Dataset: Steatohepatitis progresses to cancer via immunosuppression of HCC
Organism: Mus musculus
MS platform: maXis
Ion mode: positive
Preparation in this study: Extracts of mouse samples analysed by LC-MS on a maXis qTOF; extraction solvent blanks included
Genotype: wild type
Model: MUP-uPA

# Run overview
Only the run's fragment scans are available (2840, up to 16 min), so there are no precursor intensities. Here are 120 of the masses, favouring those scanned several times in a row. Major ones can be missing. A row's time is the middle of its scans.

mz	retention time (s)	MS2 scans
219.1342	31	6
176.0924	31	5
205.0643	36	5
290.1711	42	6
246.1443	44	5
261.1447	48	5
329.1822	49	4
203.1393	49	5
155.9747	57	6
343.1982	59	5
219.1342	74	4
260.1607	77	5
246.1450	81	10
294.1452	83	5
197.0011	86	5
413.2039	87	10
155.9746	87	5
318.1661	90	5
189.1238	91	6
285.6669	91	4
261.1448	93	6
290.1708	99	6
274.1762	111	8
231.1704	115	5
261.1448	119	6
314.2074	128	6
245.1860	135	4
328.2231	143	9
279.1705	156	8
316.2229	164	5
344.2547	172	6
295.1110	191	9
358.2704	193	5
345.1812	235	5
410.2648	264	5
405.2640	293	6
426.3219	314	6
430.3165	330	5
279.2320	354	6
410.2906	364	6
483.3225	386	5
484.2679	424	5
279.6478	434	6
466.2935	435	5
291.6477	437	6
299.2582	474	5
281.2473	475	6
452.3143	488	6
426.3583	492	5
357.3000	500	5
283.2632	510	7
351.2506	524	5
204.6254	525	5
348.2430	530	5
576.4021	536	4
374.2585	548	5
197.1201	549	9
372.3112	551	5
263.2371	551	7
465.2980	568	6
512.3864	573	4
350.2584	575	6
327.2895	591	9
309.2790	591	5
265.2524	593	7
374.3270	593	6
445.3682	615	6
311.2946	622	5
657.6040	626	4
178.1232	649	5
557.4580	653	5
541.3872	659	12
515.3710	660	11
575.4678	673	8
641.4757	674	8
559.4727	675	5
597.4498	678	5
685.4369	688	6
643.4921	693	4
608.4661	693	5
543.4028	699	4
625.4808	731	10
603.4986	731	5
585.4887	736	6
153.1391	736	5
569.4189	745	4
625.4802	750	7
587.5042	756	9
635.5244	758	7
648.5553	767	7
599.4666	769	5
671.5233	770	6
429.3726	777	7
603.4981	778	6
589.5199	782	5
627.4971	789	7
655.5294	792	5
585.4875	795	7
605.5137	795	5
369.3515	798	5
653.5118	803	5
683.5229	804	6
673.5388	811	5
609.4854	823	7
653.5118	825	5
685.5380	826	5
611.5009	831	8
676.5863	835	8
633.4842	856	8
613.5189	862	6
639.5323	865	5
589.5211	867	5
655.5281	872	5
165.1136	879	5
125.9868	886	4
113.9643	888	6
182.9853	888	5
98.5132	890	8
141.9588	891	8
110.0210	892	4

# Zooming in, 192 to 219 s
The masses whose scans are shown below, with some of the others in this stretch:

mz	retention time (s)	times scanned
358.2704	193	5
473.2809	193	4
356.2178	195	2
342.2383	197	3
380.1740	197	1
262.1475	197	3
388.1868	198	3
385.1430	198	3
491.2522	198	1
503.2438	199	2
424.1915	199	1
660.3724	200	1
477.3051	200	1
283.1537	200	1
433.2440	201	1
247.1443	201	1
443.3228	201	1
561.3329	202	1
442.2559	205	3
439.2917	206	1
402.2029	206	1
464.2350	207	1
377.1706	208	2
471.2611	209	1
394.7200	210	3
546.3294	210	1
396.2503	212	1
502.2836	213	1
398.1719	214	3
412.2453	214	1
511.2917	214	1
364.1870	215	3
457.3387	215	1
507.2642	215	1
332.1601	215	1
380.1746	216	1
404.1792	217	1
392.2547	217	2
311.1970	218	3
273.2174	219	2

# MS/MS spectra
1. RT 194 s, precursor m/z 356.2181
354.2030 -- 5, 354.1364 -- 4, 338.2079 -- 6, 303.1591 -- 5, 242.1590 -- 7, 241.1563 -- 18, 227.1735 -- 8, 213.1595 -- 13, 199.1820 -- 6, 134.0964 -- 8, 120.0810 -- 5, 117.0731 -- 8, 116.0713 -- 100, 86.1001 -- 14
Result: C17H30N3O5+; most likely C17H29N3O5 as [M+H]+. No structure assigned. Confidence 0.78. Class: Carboxylic acids and derivatives.
Peak formulas, by exact mass: m/z 338.2079 C17H28N3O4+ | m/z 241.1563 C12H21N2O3+ | m/z 213.1595 C11H21N2O2+ | m/z 199.1820 C11H23N2O+ | m/z 134.0964 C9H12N+ | m/z 120.0810 C8H10N+ | m/z 116.0713 C5H10NO2+

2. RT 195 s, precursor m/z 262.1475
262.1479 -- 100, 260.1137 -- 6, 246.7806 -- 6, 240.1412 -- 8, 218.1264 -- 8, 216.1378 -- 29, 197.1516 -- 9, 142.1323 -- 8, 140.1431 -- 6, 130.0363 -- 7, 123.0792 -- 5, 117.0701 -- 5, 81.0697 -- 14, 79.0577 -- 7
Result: Low-mass fragments fit 140.1431 C9H18N+, 81.0697 C6H9+. No formula scored well. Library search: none.

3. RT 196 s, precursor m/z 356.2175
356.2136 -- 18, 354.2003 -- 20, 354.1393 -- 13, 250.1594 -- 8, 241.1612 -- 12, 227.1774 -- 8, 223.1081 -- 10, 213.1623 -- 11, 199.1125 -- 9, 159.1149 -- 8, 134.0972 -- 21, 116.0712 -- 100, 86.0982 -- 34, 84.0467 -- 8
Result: Best ion formula, uncertain: C17H30N3O5+. Confidence 0.52.
Peak formulas, by exact mass: m/z 227.1774 C12H23N2O2+ | m/z 223.1081 C11H15N2O3+ | m/z 199.1125 C14H15O+ | m/z 134.0972 C9H12N+ | m/z 116.0712 C5H10NO2+

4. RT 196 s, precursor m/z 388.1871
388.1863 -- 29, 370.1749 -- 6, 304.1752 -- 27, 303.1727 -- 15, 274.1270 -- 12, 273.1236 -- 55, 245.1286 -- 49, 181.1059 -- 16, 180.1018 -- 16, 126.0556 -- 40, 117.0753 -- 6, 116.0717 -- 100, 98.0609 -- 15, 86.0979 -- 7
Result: C20H26N3O5+; most likely C20H25N3O5 as [M+H]+. No structure assigned. Confidence 0.98. Class: Carboxylic acids and derivatives.
Peak formulas, by exact mass: m/z 388.1863 C20H26N3O5+ (precursor) | m/z 303.1727 C17H23N2O3+ | m/z 273.1236 C15H17N2O3+ | m/z 245.1286 C14H17N2O2+ | m/z 180.1018 C10H14NO2+ | m/z 126.0556 C6H8NO2+ | m/z 116.0717 C5H10NO2+ | m/z 98.0609 C5H8NO+
Candidates for C20H25N3O5 [M+H]+, with the chance of each: O=CN1CCCC1C(=O)NC(Cc1ccccc1)C(=O)N1CCCC1C(=O)O (in silico): 20% | other: 80%

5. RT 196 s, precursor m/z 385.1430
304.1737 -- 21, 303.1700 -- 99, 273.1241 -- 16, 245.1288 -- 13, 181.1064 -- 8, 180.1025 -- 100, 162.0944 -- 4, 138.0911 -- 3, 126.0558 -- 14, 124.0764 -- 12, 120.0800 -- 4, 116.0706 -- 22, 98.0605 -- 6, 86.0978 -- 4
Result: Best ion formula, uncertain: C17H25N2O6S+. A better scan would help confirm this. Confidence 0.74.
Peak formulas, by exact mass: m/z 303.1700 C17H23N2O3+ | m/z 273.1241 C15H17N2O3+ | m/z 245.1288 C14H17N2O2+ | m/z 180.1025 C10H14NO2+ | m/z 162.0944 C7H16NOS+ | m/z 126.0558 C6H8NO2+ | m/z 124.0764 C7H10NO+ | m/z 116.0706 C5H10NO2+ | m/z 98.0605 C5H8NO+

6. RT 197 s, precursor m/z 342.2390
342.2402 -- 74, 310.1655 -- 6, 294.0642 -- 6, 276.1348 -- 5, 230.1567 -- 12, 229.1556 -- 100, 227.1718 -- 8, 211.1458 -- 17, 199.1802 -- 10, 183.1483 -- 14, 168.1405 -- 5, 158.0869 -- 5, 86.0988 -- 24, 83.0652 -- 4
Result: [M+H]+ of C17H31N3O4; a weak lead is diprotin A, CCC(C)C(N)C(=O)N1CCCC1C(=O)NC(C(=O)O)C(C)CC or something close to it. Confidence 0.58.
Peak formulas, by exact mass: m/z 342.2402 C17H32N3O4+ (precursor) | m/z 229.1556 C11H21N2O3+ | m/z 211.1458 C11H19N2O2+ | m/z 199.1802 C11H23N2O+
Candidates for C17H31N3O4 [M+H]+, with the chance of each: diprotin A, CCC(C)C(N)C(=O)N1CCCC1C(=O)NC(C(=O)O)C(C)CC: 34% | Leu-Pro-Ile, CCC(C)C(NC(=O)C1CCCN1C(=O)C(N)CC(C)C)C(=O)O: 6% | Ile-Pro-Leu, CCC(C)C(N)C(=O)N1CCCC1C(=O)NC(CC(C)C)C(=O)O: 4% | other: 56%

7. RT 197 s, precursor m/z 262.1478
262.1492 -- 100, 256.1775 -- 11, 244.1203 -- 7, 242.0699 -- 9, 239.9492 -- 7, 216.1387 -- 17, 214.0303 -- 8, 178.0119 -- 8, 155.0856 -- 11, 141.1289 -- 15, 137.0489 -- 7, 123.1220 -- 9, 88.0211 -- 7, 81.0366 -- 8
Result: No formula scored well. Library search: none.

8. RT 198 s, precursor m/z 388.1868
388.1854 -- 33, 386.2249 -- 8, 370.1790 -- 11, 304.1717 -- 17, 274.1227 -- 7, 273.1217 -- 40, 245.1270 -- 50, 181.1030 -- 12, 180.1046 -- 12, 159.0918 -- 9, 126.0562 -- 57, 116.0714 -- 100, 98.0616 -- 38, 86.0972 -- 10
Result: C20H26N3O5+; most likely C20H25N3O5 as [M+H]+. No structure assigned. Confidence 0.97.
Peak formulas, by exact mass: m/z 388.1854 C20H26N3O5+ (precursor) | m/z 370.1790 C20H24N3O4+ | m/z 159.0918 C10H11N2+ | m/z 126.0562 C6H8NO2+ | m/z 116.0714 C5H10NO2+ | m/z 86.0972 C5H12N+
Candidates for C20H25N3O5 [M+H]+, with the chance of each: O=CN1CCCC1C(=O)NC(Cc1ccccc1)C(=O)N1CCCC1C(=O)O (in silico): 20% | other: 80%

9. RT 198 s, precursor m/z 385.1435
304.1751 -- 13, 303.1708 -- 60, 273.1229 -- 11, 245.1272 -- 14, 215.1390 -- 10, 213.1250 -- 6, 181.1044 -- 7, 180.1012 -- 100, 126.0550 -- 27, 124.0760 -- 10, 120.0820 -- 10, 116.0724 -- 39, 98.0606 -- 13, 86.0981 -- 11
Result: Best ion formula, uncertain: C17H25N2O6S+. A better scan would help confirm this.

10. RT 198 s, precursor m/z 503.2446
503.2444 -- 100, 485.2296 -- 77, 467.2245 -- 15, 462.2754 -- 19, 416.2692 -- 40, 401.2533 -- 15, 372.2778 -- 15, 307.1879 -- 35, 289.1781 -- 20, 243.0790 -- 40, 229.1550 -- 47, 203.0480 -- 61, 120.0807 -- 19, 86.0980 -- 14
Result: Losses from the precursor: 2 H2O to 467.2245. Low-mass fragments fit 120.0807 C8H10N+. Possible markers: 120.0807 (phenylalanine immonium). No formula scored well. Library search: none.

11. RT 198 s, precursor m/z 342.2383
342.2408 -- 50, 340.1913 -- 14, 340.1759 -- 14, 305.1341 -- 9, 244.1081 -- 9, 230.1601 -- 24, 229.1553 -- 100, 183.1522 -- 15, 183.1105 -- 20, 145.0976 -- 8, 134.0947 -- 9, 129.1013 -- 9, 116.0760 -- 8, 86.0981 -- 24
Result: [M+H]+ of C17H31N3O4; a weak lead is diprotin A, CCC(C)C(N)C(=O)N1CCCC1C(=O)NC(C(=O)O)C(C)CC or something close to it.

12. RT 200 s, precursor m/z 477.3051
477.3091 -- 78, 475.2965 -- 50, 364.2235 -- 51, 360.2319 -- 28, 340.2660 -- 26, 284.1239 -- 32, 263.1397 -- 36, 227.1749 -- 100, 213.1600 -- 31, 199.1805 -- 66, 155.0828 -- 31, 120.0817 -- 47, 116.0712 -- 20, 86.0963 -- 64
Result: C23H42N4NaO5+; most likely C23H42N4O5 as [M+Na]+. No structure assigned. Confidence 0.91. Class: Polypeptides. This ion alone may not settle the call.
Peak formulas, by exact mass: m/z 477.3091 C23H42N4NaO5+ (precursor) | m/z 263.1397 C14H19N2O3+ | m/z 227.1749 C10H24N2NaO2+ | m/z 213.1600 C11H21N2O2+ | m/z 199.1805 C11H23N2O+ | m/z 120.0817 C8H10N+ | m/z 116.0712 C5H10NO2+ | m/z 86.0963 C5H12N+

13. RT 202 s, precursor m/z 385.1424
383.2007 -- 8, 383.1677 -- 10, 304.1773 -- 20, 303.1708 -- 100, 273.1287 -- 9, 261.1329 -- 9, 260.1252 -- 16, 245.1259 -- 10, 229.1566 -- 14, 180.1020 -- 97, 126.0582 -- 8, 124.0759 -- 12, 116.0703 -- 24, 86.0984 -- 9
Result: Best ion formula, uncertain: C17H25N2O6S+. A better scan would help confirm this. Confidence 0.75.
Peak formulas, by exact mass: m/z 303.1708 C17H23N2O3+ | m/z 273.1287 C12H21N2O3S+ | m/z 229.1566 C11H21N2O3+ | m/z 180.1020 C10H14NO2+ | m/z 124.0759 C7H10NO+ | m/z 116.0703 C5H10NO2+

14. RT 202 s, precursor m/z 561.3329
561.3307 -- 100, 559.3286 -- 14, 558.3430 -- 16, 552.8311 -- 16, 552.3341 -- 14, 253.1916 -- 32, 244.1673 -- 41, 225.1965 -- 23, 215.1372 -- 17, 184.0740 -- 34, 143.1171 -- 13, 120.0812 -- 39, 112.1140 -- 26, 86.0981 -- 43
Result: Low-mass fragments fit 120.0812 C8H10N+. Possible markers: 120.0812 (phenylalanine immonium). No formula scored well. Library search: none.

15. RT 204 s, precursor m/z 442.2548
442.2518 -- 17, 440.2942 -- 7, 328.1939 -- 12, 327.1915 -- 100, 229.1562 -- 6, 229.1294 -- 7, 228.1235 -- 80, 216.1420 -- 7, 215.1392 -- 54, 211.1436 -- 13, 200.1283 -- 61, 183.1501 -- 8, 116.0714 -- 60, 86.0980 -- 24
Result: [M+H]+ of C21H35N3O7; a weak lead is COC(=O)CCC(=O)NC(CC(C)C)C(=O)NC(C(=O)N1CCCC1C(=O)O)C(C)C or something close to it. Confidence 0.52. Class: Carboxylic acids and derivatives.
Peak formulas, by exact mass: m/z 442.2518 C21H36N3O7+ (precursor) | m/z 327.1915 C16H27N2O5+ | m/z 229.1562 C11H21N2O3+ | m/z 228.1235 C11H18NO4+ | m/z 215.1392 C10H19N2O3+ | m/z 200.1283 C10H18NO3+ | m/z 183.1501 C10H19N2O+ | m/z 116.0714 C5H10NO2+
Candidates for C21H35N3O7 [M+H]+, with the chance of each: COC(=O)CCC(=O)NC(CC(C)C)C(=O)NC(C(=O)N1CCCC1C(=O)O)C(C)C: 11% | CC(C)CC(NC(=O)CCCC(=O)O)C(=O)NC(C(=O)N1CCCC1C(=O)O)C(C)C (in silico): 3% | other: 86%

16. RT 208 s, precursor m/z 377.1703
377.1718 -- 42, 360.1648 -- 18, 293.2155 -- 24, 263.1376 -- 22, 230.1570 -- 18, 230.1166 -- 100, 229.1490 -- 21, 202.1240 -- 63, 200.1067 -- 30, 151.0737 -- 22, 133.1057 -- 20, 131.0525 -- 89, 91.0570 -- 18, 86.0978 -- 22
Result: No formula scored well. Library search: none.

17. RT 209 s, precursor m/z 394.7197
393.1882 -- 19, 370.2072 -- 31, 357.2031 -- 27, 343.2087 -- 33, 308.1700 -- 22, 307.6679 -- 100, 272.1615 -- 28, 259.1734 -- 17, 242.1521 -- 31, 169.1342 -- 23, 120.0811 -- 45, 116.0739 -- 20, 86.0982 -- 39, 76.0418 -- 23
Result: Low-mass fragments fit 169.1342 C9H17N2O+, 120.0811 C8H10N+. Possible markers: 120.0811 (phenylalanine immonium). No formula scored well. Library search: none.

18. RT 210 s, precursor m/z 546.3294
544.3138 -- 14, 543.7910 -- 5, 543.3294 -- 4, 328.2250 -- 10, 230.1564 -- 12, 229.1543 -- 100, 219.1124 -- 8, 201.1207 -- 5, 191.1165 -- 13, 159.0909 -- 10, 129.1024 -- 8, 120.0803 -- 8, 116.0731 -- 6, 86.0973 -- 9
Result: C28H44N5O6+; most likely C28H43N5O6 as [M+H]+. No structure assigned. Confidence 0.81.
Peak formulas, by exact mass: m/z 328.2250 C16H30N3O4+ | m/z 129.1024 C6H13N2O+ | m/z 120.0803 C8H10N+ | m/z 86.0973 C5H12N+

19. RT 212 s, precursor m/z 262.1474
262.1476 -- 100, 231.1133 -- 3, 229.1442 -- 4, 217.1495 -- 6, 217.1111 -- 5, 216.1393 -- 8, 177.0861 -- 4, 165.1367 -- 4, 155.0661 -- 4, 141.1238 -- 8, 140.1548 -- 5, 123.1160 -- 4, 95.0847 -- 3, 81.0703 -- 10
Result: Best ion formula, uncertain: C12H24NO3S+.

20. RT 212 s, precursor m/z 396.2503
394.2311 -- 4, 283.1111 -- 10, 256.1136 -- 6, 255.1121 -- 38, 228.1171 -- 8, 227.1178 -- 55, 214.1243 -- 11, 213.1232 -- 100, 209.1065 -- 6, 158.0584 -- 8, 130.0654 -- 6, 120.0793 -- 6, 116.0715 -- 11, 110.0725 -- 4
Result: C20H34N3O5+; most likely C20H33N3O5 as [M+H]+. No structure assigned. Confidence 0.93. Class: Polypeptides.
Peak formulas, by exact mass: m/z 255.1121 C12H17NO5+• | m/z 213.1232 C10H17N2O3+ | m/z 130.0654 C9H8N+ | m/z 116.0715 C5H10NO2+ | m/z 110.0725 C5H8N3+
Candidates for C20H33N3O5 [M+H]+, with the chance of each: CCCC(=O)NC(C(=O)N1CCCC1C(=O)N1CCCC1C(=O)O)C(C)CC (in silico): 16% | other: 84%

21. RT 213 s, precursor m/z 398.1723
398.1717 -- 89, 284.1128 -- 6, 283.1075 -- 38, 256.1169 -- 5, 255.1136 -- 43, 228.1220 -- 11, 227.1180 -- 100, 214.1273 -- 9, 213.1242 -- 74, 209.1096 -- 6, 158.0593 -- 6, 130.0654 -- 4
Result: C21H24N3O5+; most likely C21H23N3O5 as [M+H]+. No structure assigned. Confidence 0.84.
Peak formulas, by exact mass: m/z 398.1717 C21H24N3O5+ (precursor) | m/z 283.1075 C16H15N2O3+ | m/z 255.1136 C15H15N2O2+ | m/z 227.1180 C14H15N2O+ | m/z 213.1242 C10H17N2O3+ | m/z 130.0654 C9H8N+
Candidates for C21H23N3O5 [M+H]+, with the chance of each: O=C(Cc1c[nH]c2ccccc12)C(=O)N1CCCC1C(=O)N1CCCC1C(=O)O (in silico): 21% | other: 79%

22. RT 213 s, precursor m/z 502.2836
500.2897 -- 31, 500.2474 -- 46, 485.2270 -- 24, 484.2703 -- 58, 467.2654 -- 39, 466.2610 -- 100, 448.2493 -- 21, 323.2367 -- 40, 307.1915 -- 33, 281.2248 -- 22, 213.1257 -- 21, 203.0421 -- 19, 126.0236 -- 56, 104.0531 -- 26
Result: Best ion formula, uncertain: C25H44NO7S+.

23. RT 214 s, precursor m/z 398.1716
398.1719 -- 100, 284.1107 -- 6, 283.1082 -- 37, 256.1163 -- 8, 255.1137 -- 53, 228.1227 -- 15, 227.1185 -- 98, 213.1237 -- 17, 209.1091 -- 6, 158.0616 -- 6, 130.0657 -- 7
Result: C21H24N3O5+; most likely C21H23N3O5 as [M+H]+. No structure assigned. Confidence 0.84.
Peak formulas, by exact mass: m/z 398.1719 C21H24N3O5+ (precursor) | m/z 283.1082 C16H15N2O3+ | m/z 255.1137 C15H15N2O2+ | m/z 227.1185 C14H15N2O+ | m/z 213.1237 C10H17N2O3+ | m/z 209.1091 C14H13N2+ | m/z 130.0657 C9H8N+
Candidates for C21H23N3O5 [M+H]+, with the chance of each: O=C(Cc1c[nH]c2ccccc12)C(=O)N1CCCC1C(=O)N1CCCC1C(=O)O (in silico): 21% | other: 79%

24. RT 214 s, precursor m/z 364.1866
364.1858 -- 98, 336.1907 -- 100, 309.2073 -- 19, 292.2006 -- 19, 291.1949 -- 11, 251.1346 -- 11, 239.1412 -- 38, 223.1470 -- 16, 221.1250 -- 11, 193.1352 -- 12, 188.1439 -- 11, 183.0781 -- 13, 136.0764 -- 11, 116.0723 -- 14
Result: Composition C18H26N3O5+; not identified further. A better scan would help confirm this.

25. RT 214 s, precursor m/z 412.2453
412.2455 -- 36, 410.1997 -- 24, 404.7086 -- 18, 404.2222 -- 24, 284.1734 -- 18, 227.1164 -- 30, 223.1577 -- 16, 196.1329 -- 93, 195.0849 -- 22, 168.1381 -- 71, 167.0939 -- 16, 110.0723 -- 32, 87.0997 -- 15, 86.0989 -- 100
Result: No formula scored well. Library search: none.

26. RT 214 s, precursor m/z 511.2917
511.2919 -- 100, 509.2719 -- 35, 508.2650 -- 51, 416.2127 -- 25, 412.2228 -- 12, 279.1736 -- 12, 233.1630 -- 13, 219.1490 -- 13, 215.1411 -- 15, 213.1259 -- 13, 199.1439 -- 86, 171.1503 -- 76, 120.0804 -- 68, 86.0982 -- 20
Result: Low-mass fragments fit 171.1503 C9H19N2O+, 120.0804 C8H10N+. Possible markers: 120.0804 (phenylalanine immonium). No formula scored well. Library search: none.

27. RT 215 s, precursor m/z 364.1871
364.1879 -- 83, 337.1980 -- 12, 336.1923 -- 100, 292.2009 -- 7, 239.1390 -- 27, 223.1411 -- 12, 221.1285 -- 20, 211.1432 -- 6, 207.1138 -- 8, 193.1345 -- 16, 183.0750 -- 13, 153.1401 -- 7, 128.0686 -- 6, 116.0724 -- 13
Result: Best ion formula, uncertain: C18H26N3O5+. A better scan would help confirm this. Confidence 0.89.
Peak formulas, by exact mass: m/z 364.1879 C18H26N3O5+ (precursor) | m/z 336.1923 C17H26N3O4+ | m/z 239.1390 C12H19N2O3+ | m/z 221.1285 C12H17N2O2+ | m/z 207.1138 C11H15N2O2+ | m/z 193.1345 C11H17N2O+ | m/z 153.1401 C9H17N2+

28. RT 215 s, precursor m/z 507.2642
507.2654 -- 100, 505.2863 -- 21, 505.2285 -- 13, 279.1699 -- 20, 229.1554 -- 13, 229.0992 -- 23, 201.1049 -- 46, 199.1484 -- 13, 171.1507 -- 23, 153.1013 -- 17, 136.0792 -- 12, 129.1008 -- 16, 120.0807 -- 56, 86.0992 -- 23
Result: Best ion formula, uncertain: C25H39N4O5S+. Confidence 0.63.
Peak formulas, by exact mass: m/z 507.2654 C25H39N4O5S+ (precursor) | m/z 279.1699 C15H23N2O3+ | m/z 229.1554 C11H21N2O3+ | m/z 229.0992 C13H13N2O2+ | m/z 199.1484 C15H19+ | m/z 171.1507 C9H19N2O+ | m/z 136.0792 C5H14NOS+ | m/z 120.0807 C8H10N+

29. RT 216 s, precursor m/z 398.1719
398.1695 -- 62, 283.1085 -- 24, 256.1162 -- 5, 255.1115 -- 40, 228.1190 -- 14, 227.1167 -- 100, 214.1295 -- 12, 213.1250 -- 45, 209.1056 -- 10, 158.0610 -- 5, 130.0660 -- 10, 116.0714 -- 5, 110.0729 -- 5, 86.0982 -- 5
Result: Low-mass fragments fit 130.0660 C9H8N+, 116.0714 C5H10NO2+. No formula scored well. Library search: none.

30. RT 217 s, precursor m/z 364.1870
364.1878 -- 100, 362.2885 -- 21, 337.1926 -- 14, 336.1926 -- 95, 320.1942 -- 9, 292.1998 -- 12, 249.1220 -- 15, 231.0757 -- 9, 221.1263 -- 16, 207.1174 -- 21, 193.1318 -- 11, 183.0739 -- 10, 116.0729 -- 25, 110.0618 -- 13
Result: Composition C18H26N3O5+; not identified further. A better scan would help confirm this. Confidence 0.90.
Peak formulas, by exact mass: m/z 364.1878 C18H26N3O5+ (precursor) | m/z 336.1926 C17H26N3O4+ | m/z 207.1174 C16H15+

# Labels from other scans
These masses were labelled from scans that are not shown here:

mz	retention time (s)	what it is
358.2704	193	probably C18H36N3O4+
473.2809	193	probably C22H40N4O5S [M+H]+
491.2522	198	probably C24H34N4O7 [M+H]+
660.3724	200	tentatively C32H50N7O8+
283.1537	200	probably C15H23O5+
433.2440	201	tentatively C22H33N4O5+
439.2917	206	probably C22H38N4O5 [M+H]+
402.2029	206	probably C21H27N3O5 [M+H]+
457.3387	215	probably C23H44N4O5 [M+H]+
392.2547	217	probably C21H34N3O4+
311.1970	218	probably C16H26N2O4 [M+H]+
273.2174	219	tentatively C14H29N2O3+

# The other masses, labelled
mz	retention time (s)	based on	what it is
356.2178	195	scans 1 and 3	probably C17H29N3O5 [M+H]+
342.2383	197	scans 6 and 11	tentatively diprotin A or an isomer, C17H31N3O4 [M+H]+
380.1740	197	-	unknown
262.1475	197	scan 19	tentatively C12H24NO3S+
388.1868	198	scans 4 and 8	probably C20H25N3O5 [M+H]+
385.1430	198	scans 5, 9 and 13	tentatively C17H25N2O6S+
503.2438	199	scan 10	unknown
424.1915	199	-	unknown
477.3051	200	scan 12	probably C23H42N4O5 [M+Na]+
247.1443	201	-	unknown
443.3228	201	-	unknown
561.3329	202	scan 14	unknown
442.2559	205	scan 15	tentatively COC(=O)CCC(=O)NC(CC(C)C)C(=O)NC(C(=O)N1CCCC1C(=O)O)C(C)C or an isomer, C21H35N3O7 [M+H]+
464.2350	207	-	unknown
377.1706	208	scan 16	unknown
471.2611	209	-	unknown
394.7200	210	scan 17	unknown
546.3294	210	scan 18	probably C28H43N5O6 [M+H]+
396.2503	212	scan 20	probably C20H33N3O5 [M+H]+
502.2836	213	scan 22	tentatively C25H44NO7S+
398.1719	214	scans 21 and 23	probably C21H23N3O5 [M+H]+
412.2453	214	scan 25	unknown
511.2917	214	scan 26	unknown
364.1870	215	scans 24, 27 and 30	probably C18H26N3O5+
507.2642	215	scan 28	tentatively C25H39N4O5S+
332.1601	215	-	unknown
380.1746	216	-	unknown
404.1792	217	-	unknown